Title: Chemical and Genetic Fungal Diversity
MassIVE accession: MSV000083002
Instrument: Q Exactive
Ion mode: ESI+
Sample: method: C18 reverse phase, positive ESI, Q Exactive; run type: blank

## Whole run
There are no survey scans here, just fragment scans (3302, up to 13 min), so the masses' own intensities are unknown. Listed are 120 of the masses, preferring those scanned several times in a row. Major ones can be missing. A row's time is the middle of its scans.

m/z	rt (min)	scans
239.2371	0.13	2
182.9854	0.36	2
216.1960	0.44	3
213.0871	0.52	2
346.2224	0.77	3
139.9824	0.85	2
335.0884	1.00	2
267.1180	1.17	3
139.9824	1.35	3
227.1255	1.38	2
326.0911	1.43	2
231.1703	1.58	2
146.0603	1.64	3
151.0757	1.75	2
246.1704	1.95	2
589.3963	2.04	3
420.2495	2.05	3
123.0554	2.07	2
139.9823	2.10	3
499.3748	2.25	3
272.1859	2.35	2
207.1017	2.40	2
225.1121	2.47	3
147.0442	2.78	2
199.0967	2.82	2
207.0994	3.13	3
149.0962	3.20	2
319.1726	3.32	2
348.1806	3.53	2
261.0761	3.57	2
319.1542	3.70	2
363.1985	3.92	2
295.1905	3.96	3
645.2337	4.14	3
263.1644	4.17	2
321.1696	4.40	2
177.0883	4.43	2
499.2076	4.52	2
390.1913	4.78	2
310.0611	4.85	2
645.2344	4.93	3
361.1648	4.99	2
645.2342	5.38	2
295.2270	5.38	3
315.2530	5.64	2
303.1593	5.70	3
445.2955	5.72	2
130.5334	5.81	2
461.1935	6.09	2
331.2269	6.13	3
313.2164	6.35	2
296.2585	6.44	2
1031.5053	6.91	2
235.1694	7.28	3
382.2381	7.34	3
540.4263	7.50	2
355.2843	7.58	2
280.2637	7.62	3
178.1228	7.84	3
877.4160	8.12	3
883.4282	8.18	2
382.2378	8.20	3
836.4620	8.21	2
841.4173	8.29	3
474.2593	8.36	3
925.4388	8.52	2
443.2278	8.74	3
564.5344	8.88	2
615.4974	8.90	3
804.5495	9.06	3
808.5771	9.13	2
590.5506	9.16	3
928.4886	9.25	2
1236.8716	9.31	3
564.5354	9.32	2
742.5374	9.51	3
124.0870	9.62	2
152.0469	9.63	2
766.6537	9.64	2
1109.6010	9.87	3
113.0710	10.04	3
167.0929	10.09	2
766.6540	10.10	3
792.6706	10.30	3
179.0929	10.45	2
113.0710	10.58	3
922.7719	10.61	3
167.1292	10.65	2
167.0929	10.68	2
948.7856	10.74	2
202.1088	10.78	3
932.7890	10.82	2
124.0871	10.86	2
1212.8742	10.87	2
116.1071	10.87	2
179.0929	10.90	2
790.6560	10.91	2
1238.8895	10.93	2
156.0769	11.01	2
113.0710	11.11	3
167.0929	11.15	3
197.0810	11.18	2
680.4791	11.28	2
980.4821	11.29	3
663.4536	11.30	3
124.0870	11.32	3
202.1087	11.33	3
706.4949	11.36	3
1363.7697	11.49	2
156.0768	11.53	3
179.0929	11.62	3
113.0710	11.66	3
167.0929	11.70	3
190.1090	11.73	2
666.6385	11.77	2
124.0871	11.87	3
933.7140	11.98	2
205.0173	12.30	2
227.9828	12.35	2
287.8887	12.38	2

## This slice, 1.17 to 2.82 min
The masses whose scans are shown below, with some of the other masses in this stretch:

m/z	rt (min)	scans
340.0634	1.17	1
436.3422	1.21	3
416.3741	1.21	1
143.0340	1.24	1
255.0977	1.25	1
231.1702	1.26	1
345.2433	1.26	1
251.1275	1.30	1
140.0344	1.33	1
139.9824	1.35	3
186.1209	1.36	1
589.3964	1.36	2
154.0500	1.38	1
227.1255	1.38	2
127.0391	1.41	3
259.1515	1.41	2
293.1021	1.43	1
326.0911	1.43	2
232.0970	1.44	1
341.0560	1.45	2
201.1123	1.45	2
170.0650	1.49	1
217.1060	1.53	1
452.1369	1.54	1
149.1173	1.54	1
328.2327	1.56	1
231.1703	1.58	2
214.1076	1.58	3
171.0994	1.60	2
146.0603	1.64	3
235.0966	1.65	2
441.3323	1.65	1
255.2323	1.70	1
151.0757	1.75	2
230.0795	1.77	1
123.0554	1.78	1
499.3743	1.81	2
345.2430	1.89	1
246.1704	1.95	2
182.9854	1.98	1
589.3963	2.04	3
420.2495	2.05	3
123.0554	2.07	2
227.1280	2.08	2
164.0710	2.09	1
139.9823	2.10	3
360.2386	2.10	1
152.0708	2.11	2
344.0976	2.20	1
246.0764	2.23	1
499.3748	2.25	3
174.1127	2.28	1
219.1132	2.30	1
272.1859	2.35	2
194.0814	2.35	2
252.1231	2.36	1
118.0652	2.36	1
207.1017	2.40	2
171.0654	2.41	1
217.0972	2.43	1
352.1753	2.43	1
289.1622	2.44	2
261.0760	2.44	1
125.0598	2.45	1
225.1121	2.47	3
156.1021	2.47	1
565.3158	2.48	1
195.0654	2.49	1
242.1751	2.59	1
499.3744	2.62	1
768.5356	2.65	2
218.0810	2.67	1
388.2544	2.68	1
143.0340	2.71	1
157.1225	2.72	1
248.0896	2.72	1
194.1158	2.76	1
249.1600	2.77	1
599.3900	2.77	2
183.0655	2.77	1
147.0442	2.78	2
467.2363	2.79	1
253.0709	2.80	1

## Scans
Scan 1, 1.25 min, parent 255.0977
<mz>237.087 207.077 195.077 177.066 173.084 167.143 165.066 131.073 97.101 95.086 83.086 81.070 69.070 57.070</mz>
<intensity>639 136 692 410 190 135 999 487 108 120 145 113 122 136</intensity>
Ion formula C11H15N2O5+; adduct and structure open. Class: Benzene and substituted derivatives.
Fragment ions: 237.087 C11H13N2O4+ | 207.077 C10H11N2O3+ | 195.077 C9H11N2O3+ | 177.066 C9H9N2O2+ | 165.066 C8H9N2O2+ | 131.073 C9H9N+• | 97.101 C7H13+ | 95.086 C7H11+ | 83.086 C6H11+ | 81.070 C6H9+ | 69.070 C5H9+ | 57.070 C4H9+

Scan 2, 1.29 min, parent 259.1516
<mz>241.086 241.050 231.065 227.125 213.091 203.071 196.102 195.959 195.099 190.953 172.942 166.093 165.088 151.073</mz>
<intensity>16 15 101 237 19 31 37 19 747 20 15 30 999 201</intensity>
Ion C9H19N6O3+, likely [M+H]+ of C9H18N6O3; structure open. Class: Triazines.
Fragment ions: 227.125 C8H15N6O2+ | 195.099 C7H11N6O+ | 165.088 C6H9N6+
Chance of each structure for C9H18N6O3 [M+H]+: COCNc1nc(NCOC)nc(NCOC)n1 (45%) | COCNc1nc(N)nc(N(COC)COC)n1 (24%) | none of these (31%)

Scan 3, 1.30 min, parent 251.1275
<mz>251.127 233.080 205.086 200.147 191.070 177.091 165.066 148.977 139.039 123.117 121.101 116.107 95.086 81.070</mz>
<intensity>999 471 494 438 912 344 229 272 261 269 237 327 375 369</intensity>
Ion C14H19O4+, likely [M+H]+ of C14H18O4; structure open.
Fragment ions: 251.127 C14H19O4+ (precursor) | 205.086 C12H13O3+ | 191.070 C11H11O3+ | 177.091 C11H13O2+ | 139.039 C7H7O3+ | 123.117 C9H15+ | 121.101 C9H13+ | 95.086 C7H11+ | 81.070 C6H9+

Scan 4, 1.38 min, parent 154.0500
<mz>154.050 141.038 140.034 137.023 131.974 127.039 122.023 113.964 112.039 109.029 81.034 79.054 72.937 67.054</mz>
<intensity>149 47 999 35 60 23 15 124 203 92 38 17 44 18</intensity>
Ion C7H8NO3+, likely [M+H]+ of C7H7NO3; structure open.
Fragment ions: 154.050 C7H8NO3+ (precursor) | 140.034 C6H6NO3+ | 112.039 C5H6NO2+ | 109.029 C6H5O2+

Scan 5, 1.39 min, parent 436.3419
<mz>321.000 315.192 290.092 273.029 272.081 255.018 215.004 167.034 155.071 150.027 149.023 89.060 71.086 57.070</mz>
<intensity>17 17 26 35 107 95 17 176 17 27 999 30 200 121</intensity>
Ion C26H46NO4+, likely [M+NH4]+ of C26H42O4; structure open.
Fragment ions: 167.034 C8H7O4+ | 149.023 C8H5O3+ | 71.086 C5H11+ | 57.070 C4H9+
Chance of each structure for C26H42O4 [M+NH4]+: Dinonyl phthalate, CCCCCCCCCOC(=O)c1ccccc1C(=O)OCCCCCCCCC (11%) | Octyl decyl phthalate, CCCCCCCCCCOC(=O)c1ccccc1C(=O)OCCCCCCCC (5%) | 1-O-heptyl 2-O-undecyl benzene-1,2-dicarboxylate, CCCCCCCCCCCOC(=O)c1ccccc1C(=O)OCCCCCCC (4%) | bis(2-ethylheptyl) benzene-1,2-dicarboxylate, CCCCCC(CC)COC(=O)c1ccccc1C(=O)OCC(CC)CCCCC (3%) | none of these (77%)

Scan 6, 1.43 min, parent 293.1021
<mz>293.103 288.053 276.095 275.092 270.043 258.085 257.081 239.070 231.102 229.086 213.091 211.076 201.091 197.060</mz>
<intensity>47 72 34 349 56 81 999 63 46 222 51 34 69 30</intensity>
[M+H]+, C15H16O6, COc1cc(O)c2c(c1)C1=CC(O)C(O)CC1(C)OC2=O, Altenuene [level 2].
Fragment ions: 293.103 C15H17O6+ (precursor) | 275.092 C15H15O5+ | 257.081 C15H13O4+ | 239.070 C15H11O3+ | 231.102 C14H15O3+ | 229.086 C14H13O3+ | 213.091 C14H13O2+ | 211.076 C14H11O2+ | 201.091 C13H13O2+ | 197.060 C13H9O2+

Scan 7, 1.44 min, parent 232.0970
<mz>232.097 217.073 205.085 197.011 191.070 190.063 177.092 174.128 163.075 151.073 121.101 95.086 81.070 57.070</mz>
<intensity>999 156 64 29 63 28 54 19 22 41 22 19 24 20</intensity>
Ion formula C13H14NO3+; adduct and structure open.
Fragment ions: 232.097 C13H14NO3+ (precursor) | 217.073 C12H11NO3+• | 205.085 C12H13O3+ | 191.070 C11H11O3+ | 190.063 C11H10O3+• | 177.092 C11H13O2+ | 163.075 C10H11O2+ | 95.086 C7H11+ | 81.070 C6H9+ | 57.070 C4H9+

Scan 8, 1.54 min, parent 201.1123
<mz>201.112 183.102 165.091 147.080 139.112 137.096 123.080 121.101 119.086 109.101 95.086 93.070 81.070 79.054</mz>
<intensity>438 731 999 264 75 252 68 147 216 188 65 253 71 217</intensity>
Ion formula C10H17O4+; adduct and structure open.
Fragment ions: 201.112 C10H17O4+ (precursor) | 183.102 C10H15O3+ | 165.091 C10H13O2+ | 147.080 C10H11O+ | 139.112 C9H15O+ | 137.096 C9H13O+ | 123.080 C8H11O+ | 121.101 C9H13+ | 119.086 C9H11+ | 109.101 C8H13+ | 95.086 C7H11+ | 93.070 C7H9+ | 81.070 C6H9+ | 79.054 C6H7+

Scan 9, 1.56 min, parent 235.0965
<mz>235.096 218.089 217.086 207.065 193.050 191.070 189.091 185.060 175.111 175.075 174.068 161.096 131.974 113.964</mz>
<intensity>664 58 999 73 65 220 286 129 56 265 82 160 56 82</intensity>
Ion C13H15O4+, likely [M+H]+ of C13H14O4; structure open.
Fragment ions: 235.096 C13H15O4+ (precursor) | 217.086 C13H13O3+ | 207.065 C11H11O4+ | 193.050 C10H9O4+ | 191.070 C11H11O3+ | 189.091 C12H13O2+ | 185.060 C12H9O2+ | 175.075 C11H11O2+ | 161.096 C11H13O+

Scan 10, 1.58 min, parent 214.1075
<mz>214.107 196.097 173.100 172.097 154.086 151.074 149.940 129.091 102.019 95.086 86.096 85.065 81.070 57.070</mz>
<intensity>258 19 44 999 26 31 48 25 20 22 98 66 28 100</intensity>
Ion formula C10H16NO4+; adduct and structure open.
Fragment ions: 214.107 C10H16NO4+ (precursor) | 172.097 C8H14NO3+ | 86.096 C5H12N+ | 85.065 C5H9O+ | 57.070 C4H9+

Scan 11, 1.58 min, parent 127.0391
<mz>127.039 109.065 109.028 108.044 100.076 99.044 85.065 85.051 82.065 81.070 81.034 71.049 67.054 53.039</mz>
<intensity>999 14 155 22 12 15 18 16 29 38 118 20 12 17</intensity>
Ion formula C6H7O3+; adduct and structure open.
Fragment ions: 127.039 C6H7O3+ (precursor) | 109.028 C6H5O2+ | 99.044 C5H7O2+ | 81.034 C5H5O+ | 71.049 C4H7O+ | 53.039 C4H5+

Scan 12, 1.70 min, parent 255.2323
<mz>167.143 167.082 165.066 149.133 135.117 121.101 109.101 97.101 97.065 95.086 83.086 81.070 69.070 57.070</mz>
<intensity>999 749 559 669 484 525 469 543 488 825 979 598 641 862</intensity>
Level 4: C16H31O2+.
Fragment ions: 167.143 C11H19O+ | 135.117 C10H15+ | 121.101 C9H13+ | 109.101 C8H13+ | 97.101 C7H13+ | 97.065 C6H9O+ | 95.086 C7H11+ | 83.086 C6H11+ | 81.070 C6H9+ | 69.070 C5H9+ | 57.070 C4H9+

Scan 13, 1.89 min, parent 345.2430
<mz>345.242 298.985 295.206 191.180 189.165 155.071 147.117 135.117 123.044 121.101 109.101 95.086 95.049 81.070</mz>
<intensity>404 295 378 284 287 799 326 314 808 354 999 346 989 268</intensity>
Ion formula C22H33O3+; adduct and structure open. Class: Prenol lipids.
Fragment ions: 345.242 C22H33O3+ (precursor) | 295.206 C21H27O+ | 191.180 C14H23+ | 189.165 C14H21+ | 155.071 C8H11O3+ | 147.117 C11H15+ | 135.117 C10H15+ | 123.044 C7H7O2+ | 121.101 C9H13+ | 109.101 C8H13+ | 95.086 C7H11+ | 95.049 C6H7O+ | 81.070 C6H9+

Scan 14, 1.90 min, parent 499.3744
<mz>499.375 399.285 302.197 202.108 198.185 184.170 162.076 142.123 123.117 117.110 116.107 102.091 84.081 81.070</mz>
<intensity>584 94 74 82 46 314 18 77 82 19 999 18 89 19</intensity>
Ion C27H51N2O6+, likely [M+H]+ of C27H50N2O6; structure open.
Fragment ions: 499.375 C27H51N2O6+ (precursor) | 399.285 C21H39N2O5+ | 302.197 C15H28NO5+ | 202.108 C9H16NO4+ | 198.185 C12H24NO+ | 184.170 C11H22NO+ | 142.123 C8H16NO+ | 123.117 C9H15+ | 116.107 C6H14NO+ | 84.081 C5H10N+

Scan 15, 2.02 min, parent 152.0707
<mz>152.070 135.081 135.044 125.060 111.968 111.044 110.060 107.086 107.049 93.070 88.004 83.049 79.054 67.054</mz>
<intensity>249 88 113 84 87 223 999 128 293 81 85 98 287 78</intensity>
Ion formula C8H10NO2+; adduct and structure open.
Fragment ions: 152.070 C8H10NO2+ (precursor) | 135.044 C8H7O2+ | 125.060 C7H9O2+ | 111.044 C6H7O2+ | 110.060 C6H8NO+ | 107.049 C7H7O+ | 93.070 C7H9+ | 83.049 C5H7O+ | 79.054 C6H7+ | 67.054 C5H7+

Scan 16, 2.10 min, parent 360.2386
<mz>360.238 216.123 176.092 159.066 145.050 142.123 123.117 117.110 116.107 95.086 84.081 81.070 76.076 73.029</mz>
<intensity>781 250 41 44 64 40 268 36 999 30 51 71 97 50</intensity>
Ion C18H34NO6+, likely [M+H]+ of C18H33NO6; structure open.
Fragment ions: 360.238 C18H34NO6+ (precursor) | 216.123 C10H18NO4+ | 176.092 C7H14NO4+ | 159.066 C7H11O4+ | 145.050 C6H9O4+ | 123.117 C9H15+ | 116.107 C6H14NO+ | 84.081 C5H10N+ | 81.070 C6H9+ | 76.076 C3H10NO+ | 73.029 C3H5O2+

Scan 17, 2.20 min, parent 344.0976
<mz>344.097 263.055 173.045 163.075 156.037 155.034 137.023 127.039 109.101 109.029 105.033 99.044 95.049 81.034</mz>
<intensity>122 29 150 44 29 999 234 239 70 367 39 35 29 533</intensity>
Ion formula C14H18NO9+; adduct and structure open.
Fragment ions: 344.097 C14H18NO9+ (precursor) | 173.045 C7H9O5+ | 163.075 C10H11O2+ | 155.034 C7H7O4+ | 137.023 C7H5O3+ | 127.039 C6H7O3+ | 109.101 C8H13+ | 109.029 C6H5O2+ | 81.034 C5H5O+

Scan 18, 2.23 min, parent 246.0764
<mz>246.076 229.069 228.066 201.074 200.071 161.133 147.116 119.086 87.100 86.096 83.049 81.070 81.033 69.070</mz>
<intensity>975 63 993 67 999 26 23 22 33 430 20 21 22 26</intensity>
Ion C13H12NO4+, likely [M+H]+ of C13H11NO4; structure open.
Fragment ions: 246.076 C13H12NO4+ (precursor) | 228.066 C13H10NO3+ | 200.071 C12H10NO2+

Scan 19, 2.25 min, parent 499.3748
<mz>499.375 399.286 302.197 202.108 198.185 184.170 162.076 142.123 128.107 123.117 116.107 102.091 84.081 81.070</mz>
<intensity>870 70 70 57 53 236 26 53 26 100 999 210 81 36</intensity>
Ion C27H51N2O6+, likely [M+H]+ of C27H50N2O6; structure open.
Fragment ions: 499.375 C27H51N2O6+ (precursor) | 399.286 C21H39N2O5+ | 302.197 C15H28NO5+ | 202.108 C9H16NO4+ | 198.185 C12H24NO+ | 184.170 C11H22NO+ | 142.123 C8H16NO+ | 123.117 C9H15+ | 116.107 C6H14NO+ | 102.091 C5H12NO+ | 84.081 C5H10N+

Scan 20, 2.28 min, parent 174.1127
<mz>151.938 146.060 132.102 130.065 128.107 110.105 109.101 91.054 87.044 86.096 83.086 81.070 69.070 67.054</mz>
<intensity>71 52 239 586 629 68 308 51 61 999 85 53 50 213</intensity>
Ion C8H16NO3+, likely [M+H]+ of C8H15NO3; structure open.
Fragment ions: 132.102 C6H14NO2+ | 128.107 C7H14NO+ | 91.054 C7H7+ | 87.044 C4H7O2+ | 86.096 C5H12N+ | 83.086 C6H11+ | 81.070 C6H9+ | 69.070 C5H9+ | 67.054 C5H7+
Chance of each structure for C8H15NO3 [M+H]+: N-acetyl-l-leucine, CC(=O)NC(CC(C)C)C(=O)O (7%) | N-Acetyl-allo-isoleucine, CCC(C)C(NC(C)=O)C(=O)O (7%) | N-acetyl-d-norleucine, CCCCC(NC(C)=O)C(=O)O (4%) | none of these (82%)

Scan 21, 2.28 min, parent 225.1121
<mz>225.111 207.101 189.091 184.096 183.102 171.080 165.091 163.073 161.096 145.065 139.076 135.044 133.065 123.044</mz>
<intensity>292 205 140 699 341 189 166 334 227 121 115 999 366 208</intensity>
Ion C12H17O4+, likely [M+H]+ of C12H16O4; structure open.
Fragment ions: 225.111 C12H17O4+ (precursor) | 207.101 C12H15O3+ | 189.091 C12H13O2+ | 183.102 C10H15O3+ | 171.080 C12H11O+ | 165.091 C10H13O2+ | 161.096 C11H13O+ | 145.065 C10H9O+ | 139.076 C8H11O2+ | 135.044 C8H7O2+ | 133.065 C9H9O+ | 123.044 C7H7O2+
Chance of each structure for C12H16O4 [M+H]+: 1-(1,3-Dihydro-4-hydroxy-1-isobenzofuran, CC(O)C(O)CC1OCc2c(O)cccc21 (6%) | Vaccinol L, CC(O)C(O)CCc1cccc(O)c1C=O (5%) | none of these (89%)

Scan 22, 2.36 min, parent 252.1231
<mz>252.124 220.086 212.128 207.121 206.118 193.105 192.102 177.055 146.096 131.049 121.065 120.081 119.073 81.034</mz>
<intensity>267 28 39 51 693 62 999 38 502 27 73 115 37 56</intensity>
Ion C13H18NO4+, likely [M+H]+ of C13H17NO4; structure open. Class: Carboxylic acids and derivatives.
Fragment ions: 252.124 C13H18NO4+ (precursor) | 206.118 C12H16NO2+ | 192.102 C11H14NO2+ | 146.096 C10H12N+ | 121.065 C8H9O+ | 120.081 C8H10N+ | 81.034 C5H5O+

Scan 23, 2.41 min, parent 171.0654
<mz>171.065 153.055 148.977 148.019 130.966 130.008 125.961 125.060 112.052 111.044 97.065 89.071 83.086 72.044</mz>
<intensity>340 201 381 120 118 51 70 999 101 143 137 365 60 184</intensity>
Ion C8H11O4+, likely [M+H]+ of C8H10O4; structure open.
Fragment ions: 171.065 C8H11O4+ (precursor) | 153.055 C8H9O3+ | 125.060 C7H9O2+ | 111.044 C6H7O2+ | 97.065 C6H9O+ | 83.086 C6H11+
Chance of each structure for C8H10O4 [M+H]+: Penicillic acid, C=C(C)C(=O)C(=CC(=O)O)OC (15%) | 5-hydroxy-4-methoxy-5-prop-1-en-2-ylfuran-2-one, C=C(C)C1(O)OC(=O)C=C1OC (6%) | none of these (79%)

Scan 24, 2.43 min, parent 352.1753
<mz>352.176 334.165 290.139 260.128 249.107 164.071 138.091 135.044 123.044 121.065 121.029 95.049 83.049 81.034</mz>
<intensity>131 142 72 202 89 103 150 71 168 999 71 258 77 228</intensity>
Ion C18H26NO6+, likely [M+H]+ of C18H25NO6; structure open. Class: Phenols.
Fragment ions: 352.176 C18H26NO6+ (precursor) | 334.165 C18H24NO5+ | 290.139 C16H20NO4+ | 260.128 C15H18NO3+ | 164.071 C9H10NO2+ | 138.091 C8H12NO+ | 135.044 C8H7O2+ | 123.044 C7H7O2+ | 121.065 C8H9O+ | 121.029 C7H5O2+ | 95.049 C6H7O+ | 83.049 C5H7O+ | 81.034 C5H5O+
Chance of each structure for C18H25NO6 [M+H]+: CC(O)C(O)C(O)C(O)C=CC=CC(=O)NCCc1ccc(O)cc1 (in silico) (21%) | none of these (79%)

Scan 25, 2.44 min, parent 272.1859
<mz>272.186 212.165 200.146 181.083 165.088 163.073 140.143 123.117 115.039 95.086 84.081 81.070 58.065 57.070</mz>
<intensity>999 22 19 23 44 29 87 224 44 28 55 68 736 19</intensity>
Ion C14H26NO4+, likely [M+H]+ of C14H25NO4; structure open. Class: Fatty Acyls.
Fragment ions: 272.186 C14H26NO4+ (precursor) | 140.143 C9H18N+ | 123.117 C9H15+ | 115.039 C5H7O3+ | 84.081 C5H10N+ | 81.070 C6H9+ | 58.065 C3H8N+
Chance of each structure for C14H25NO4 [M+H]+: COC(=O)CCC(=O)OC1CC(C)(C)NC(C)(C)C1 (25%) | CC1(C)CC(OC(=O)CCCC(=O)O)CC(C)(C)N1 (23%) | CC(CC(=O)OC1CC(C)(C)NC(C)(C)C1)C(=O)O (4%) | none of these (48%)

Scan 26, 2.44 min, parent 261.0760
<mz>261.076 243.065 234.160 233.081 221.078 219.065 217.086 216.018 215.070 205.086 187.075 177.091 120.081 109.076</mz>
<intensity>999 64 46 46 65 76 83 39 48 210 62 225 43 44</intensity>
Formula only (level 4): C14H12O5, [M+H]+.
Fragment ions: 261.076 C14H13O5+ (precursor) | 243.065 C14H11O4+ | 233.081 C13H13O4+ | 219.065 C12H11O4+ | 217.086 C13H13O3+ | 215.070 C13H11O3+ | 205.086 C12H13O3+ | 187.075 C12H11O2+ | 177.091 C11H13O2+

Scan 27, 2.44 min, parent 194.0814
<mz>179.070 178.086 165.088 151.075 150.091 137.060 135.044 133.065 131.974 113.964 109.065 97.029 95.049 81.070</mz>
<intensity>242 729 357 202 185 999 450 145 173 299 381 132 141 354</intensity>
Ion formula C10H12NO3+; adduct and structure open.
Fragment ions: 151.075 C9H11O2+ | 150.091 C9H12NO+ | 137.060 C8H9O2+ | 135.044 C8H7O2+ | 133.065 C9H9O+ | 109.065 C7H9O+ | 97.029 C5H5O2+ | 95.049 C6H7O+ | 81.070 C6H9+

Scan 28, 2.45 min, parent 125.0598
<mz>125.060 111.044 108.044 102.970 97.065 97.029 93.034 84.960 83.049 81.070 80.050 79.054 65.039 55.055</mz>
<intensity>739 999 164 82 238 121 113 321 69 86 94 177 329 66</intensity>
Ion formula C7H9O2+; adduct and structure open.
Fragment ions: 125.060 C7H9O2+ (precursor) | 111.044 C6H7O2+ | 97.065 C6H9O+ | 97.029 C5H5O2+ | 93.034 C6H5O+ | 83.049 C5H7O+ | 81.070 C6H9+ | 79.054 C6H7+ | 65.039 C5H5+ | 55.055 C4H7+
Chance of each structure for C7H8O2 [M+H]+: Guaiacol, COc1ccccc1O (13%) | none of these (87%)

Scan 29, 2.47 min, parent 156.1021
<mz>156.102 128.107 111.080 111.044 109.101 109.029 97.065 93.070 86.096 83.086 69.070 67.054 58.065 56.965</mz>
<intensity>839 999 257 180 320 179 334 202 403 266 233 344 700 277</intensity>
Ion formula C8H14NO2+; adduct and structure open.
Fragment ions: 156.102 C8H14NO2+ (precursor) | 111.080 C7H11O+ | 111.044 C6H7O2+ | 97.065 C6H9O+ | 93.070 C7H9+ | 83.086 C6H11+ | 69.070 C5H9+ | 67.054 C5H7+

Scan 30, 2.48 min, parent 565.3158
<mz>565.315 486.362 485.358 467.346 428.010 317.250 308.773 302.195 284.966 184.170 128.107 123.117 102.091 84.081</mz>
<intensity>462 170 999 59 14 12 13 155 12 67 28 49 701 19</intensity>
Mass differences fit SO3 to 485.358. Small ions: 102.091 C5H12NO+.

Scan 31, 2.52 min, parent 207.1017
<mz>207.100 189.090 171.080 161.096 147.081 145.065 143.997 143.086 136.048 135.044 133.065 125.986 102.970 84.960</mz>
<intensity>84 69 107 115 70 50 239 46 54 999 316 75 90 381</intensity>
This mass peaks at the same time as that of scan 21, and the two masses fit one molecule, C12H16O4, as [M+H]+ there and [M+H-H2O]+ here. That would make the ion C12H15O3+.
Fragment ions: 207.100 C12H15O3+ (precursor) | 189.090 C12H13O2+ | 171.080 C12H11O+ | 161.096 C11H13O+ | 147.081 C10H11O+ | 145.065 C10H9O+ | 143.086 C11H11+ | 135.044 C8H7O2+ | 133.065 C9H9O+

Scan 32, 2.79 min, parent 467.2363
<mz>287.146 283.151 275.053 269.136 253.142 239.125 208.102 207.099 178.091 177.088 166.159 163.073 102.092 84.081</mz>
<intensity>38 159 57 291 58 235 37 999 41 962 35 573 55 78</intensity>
Small ions: 102.092 C5H12NO+, 84.081 C5H10N+.

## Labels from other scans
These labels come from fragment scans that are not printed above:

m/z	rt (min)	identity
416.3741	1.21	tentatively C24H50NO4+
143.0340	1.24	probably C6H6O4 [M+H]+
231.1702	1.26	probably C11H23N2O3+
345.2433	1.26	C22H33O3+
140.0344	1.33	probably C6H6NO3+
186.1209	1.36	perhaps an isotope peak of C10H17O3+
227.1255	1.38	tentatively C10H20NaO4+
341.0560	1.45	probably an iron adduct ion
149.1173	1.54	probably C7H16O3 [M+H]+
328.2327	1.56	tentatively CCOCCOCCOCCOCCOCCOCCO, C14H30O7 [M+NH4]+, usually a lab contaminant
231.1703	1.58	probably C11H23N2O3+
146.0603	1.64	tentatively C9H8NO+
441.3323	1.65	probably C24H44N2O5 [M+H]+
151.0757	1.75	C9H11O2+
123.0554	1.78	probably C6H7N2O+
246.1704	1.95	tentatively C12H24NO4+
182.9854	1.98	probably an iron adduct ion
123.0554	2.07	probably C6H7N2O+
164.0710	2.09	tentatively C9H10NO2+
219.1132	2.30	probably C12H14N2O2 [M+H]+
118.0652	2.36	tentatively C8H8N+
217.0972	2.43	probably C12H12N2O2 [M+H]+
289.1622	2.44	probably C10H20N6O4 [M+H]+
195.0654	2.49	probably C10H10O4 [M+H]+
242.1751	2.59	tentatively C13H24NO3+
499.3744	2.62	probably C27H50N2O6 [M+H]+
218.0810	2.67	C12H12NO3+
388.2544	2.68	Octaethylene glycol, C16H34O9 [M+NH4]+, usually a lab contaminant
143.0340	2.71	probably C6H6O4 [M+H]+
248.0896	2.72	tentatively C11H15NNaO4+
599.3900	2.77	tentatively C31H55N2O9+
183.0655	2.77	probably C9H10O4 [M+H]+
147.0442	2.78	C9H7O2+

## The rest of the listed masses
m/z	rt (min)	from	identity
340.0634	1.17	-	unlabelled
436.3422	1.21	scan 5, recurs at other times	probably C26H42O4 [M+NH4]+ (perhaps background, or a peak's tail)
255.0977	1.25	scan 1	C11H15N2O5+
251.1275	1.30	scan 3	probably C14H18O4 [M+H]+
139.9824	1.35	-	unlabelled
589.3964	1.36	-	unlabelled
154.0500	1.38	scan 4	probably C7H7NO3 [M+H]+
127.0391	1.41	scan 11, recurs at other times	C6H7O3+ (perhaps background, or a peak's tail)
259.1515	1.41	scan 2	probably C9H18N6O3 [M+H]+
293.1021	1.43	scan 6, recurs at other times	putatively Altenuene, C15H16O6 [M+H]+ (perhaps background, or a peak's tail)
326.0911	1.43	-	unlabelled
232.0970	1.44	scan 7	C13H14NO3+
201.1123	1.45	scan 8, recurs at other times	C10H17O4+ (perhaps background, or a peak's tail)
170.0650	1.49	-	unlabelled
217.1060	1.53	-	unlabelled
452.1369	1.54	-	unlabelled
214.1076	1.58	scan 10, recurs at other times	C10H16NO4+ (perhaps background, or a peak's tail)
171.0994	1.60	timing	probably [M+Na]+ of the molecule that gives 149.1173 (C7H16O3)
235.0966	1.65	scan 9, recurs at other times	probably C13H14O4 [M+H]+ (perhaps background, or a peak's tail)
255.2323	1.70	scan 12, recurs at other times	C16H31O2+ (perhaps background, or a peak's tail)
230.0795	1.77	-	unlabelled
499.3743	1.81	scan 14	probably C27H50N2O6 [M+H]+
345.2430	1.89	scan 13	C22H33O3+
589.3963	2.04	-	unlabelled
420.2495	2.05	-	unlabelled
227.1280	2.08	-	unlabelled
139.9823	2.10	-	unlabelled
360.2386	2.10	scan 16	probably C18H33NO6 [M+H]+
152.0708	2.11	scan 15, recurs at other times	C8H10NO2+ (perhaps background, or a peak's tail)
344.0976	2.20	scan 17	C14H18NO9+
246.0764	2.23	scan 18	probably C13H11NO4 [M+H]+
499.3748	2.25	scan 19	probably C27H50N2O6 [M+H]+
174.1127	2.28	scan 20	probably C8H15NO3 [M+H]+
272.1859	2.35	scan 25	probably C14H25NO4 [M+H]+
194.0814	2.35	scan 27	C10H12NO3+
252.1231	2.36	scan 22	probably C13H17NO4 [M+H]+
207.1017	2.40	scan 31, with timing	probably [M+H-H2O]+ of the molecule that gives 225.1121 (C12H16O4)
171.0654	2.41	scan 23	probably C8H10O4 [M+H]+
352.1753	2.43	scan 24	probably C18H25NO6 [M+H]+
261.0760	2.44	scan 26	probably C14H12O5 [M+H]+
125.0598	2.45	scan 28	C7H9O2+
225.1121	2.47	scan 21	probably C12H16O4 [M+H]+
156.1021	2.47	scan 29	C8H14NO2+
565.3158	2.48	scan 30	unlabelled
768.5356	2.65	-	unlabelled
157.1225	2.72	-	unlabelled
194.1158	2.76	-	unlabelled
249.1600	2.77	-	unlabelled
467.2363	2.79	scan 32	unlabelled
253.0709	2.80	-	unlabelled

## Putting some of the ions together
- At 1.54 min, 2 masses probably come from one molecule, C7H16O3: 149.1173 [M+H]+ and 171.0994 [M+Na]+.
- At 2.47 min, 2 masses probably come from one molecule, C12H16O4: 225.1121 [M+H]+ and 207.1017 [M+H-H2O]+.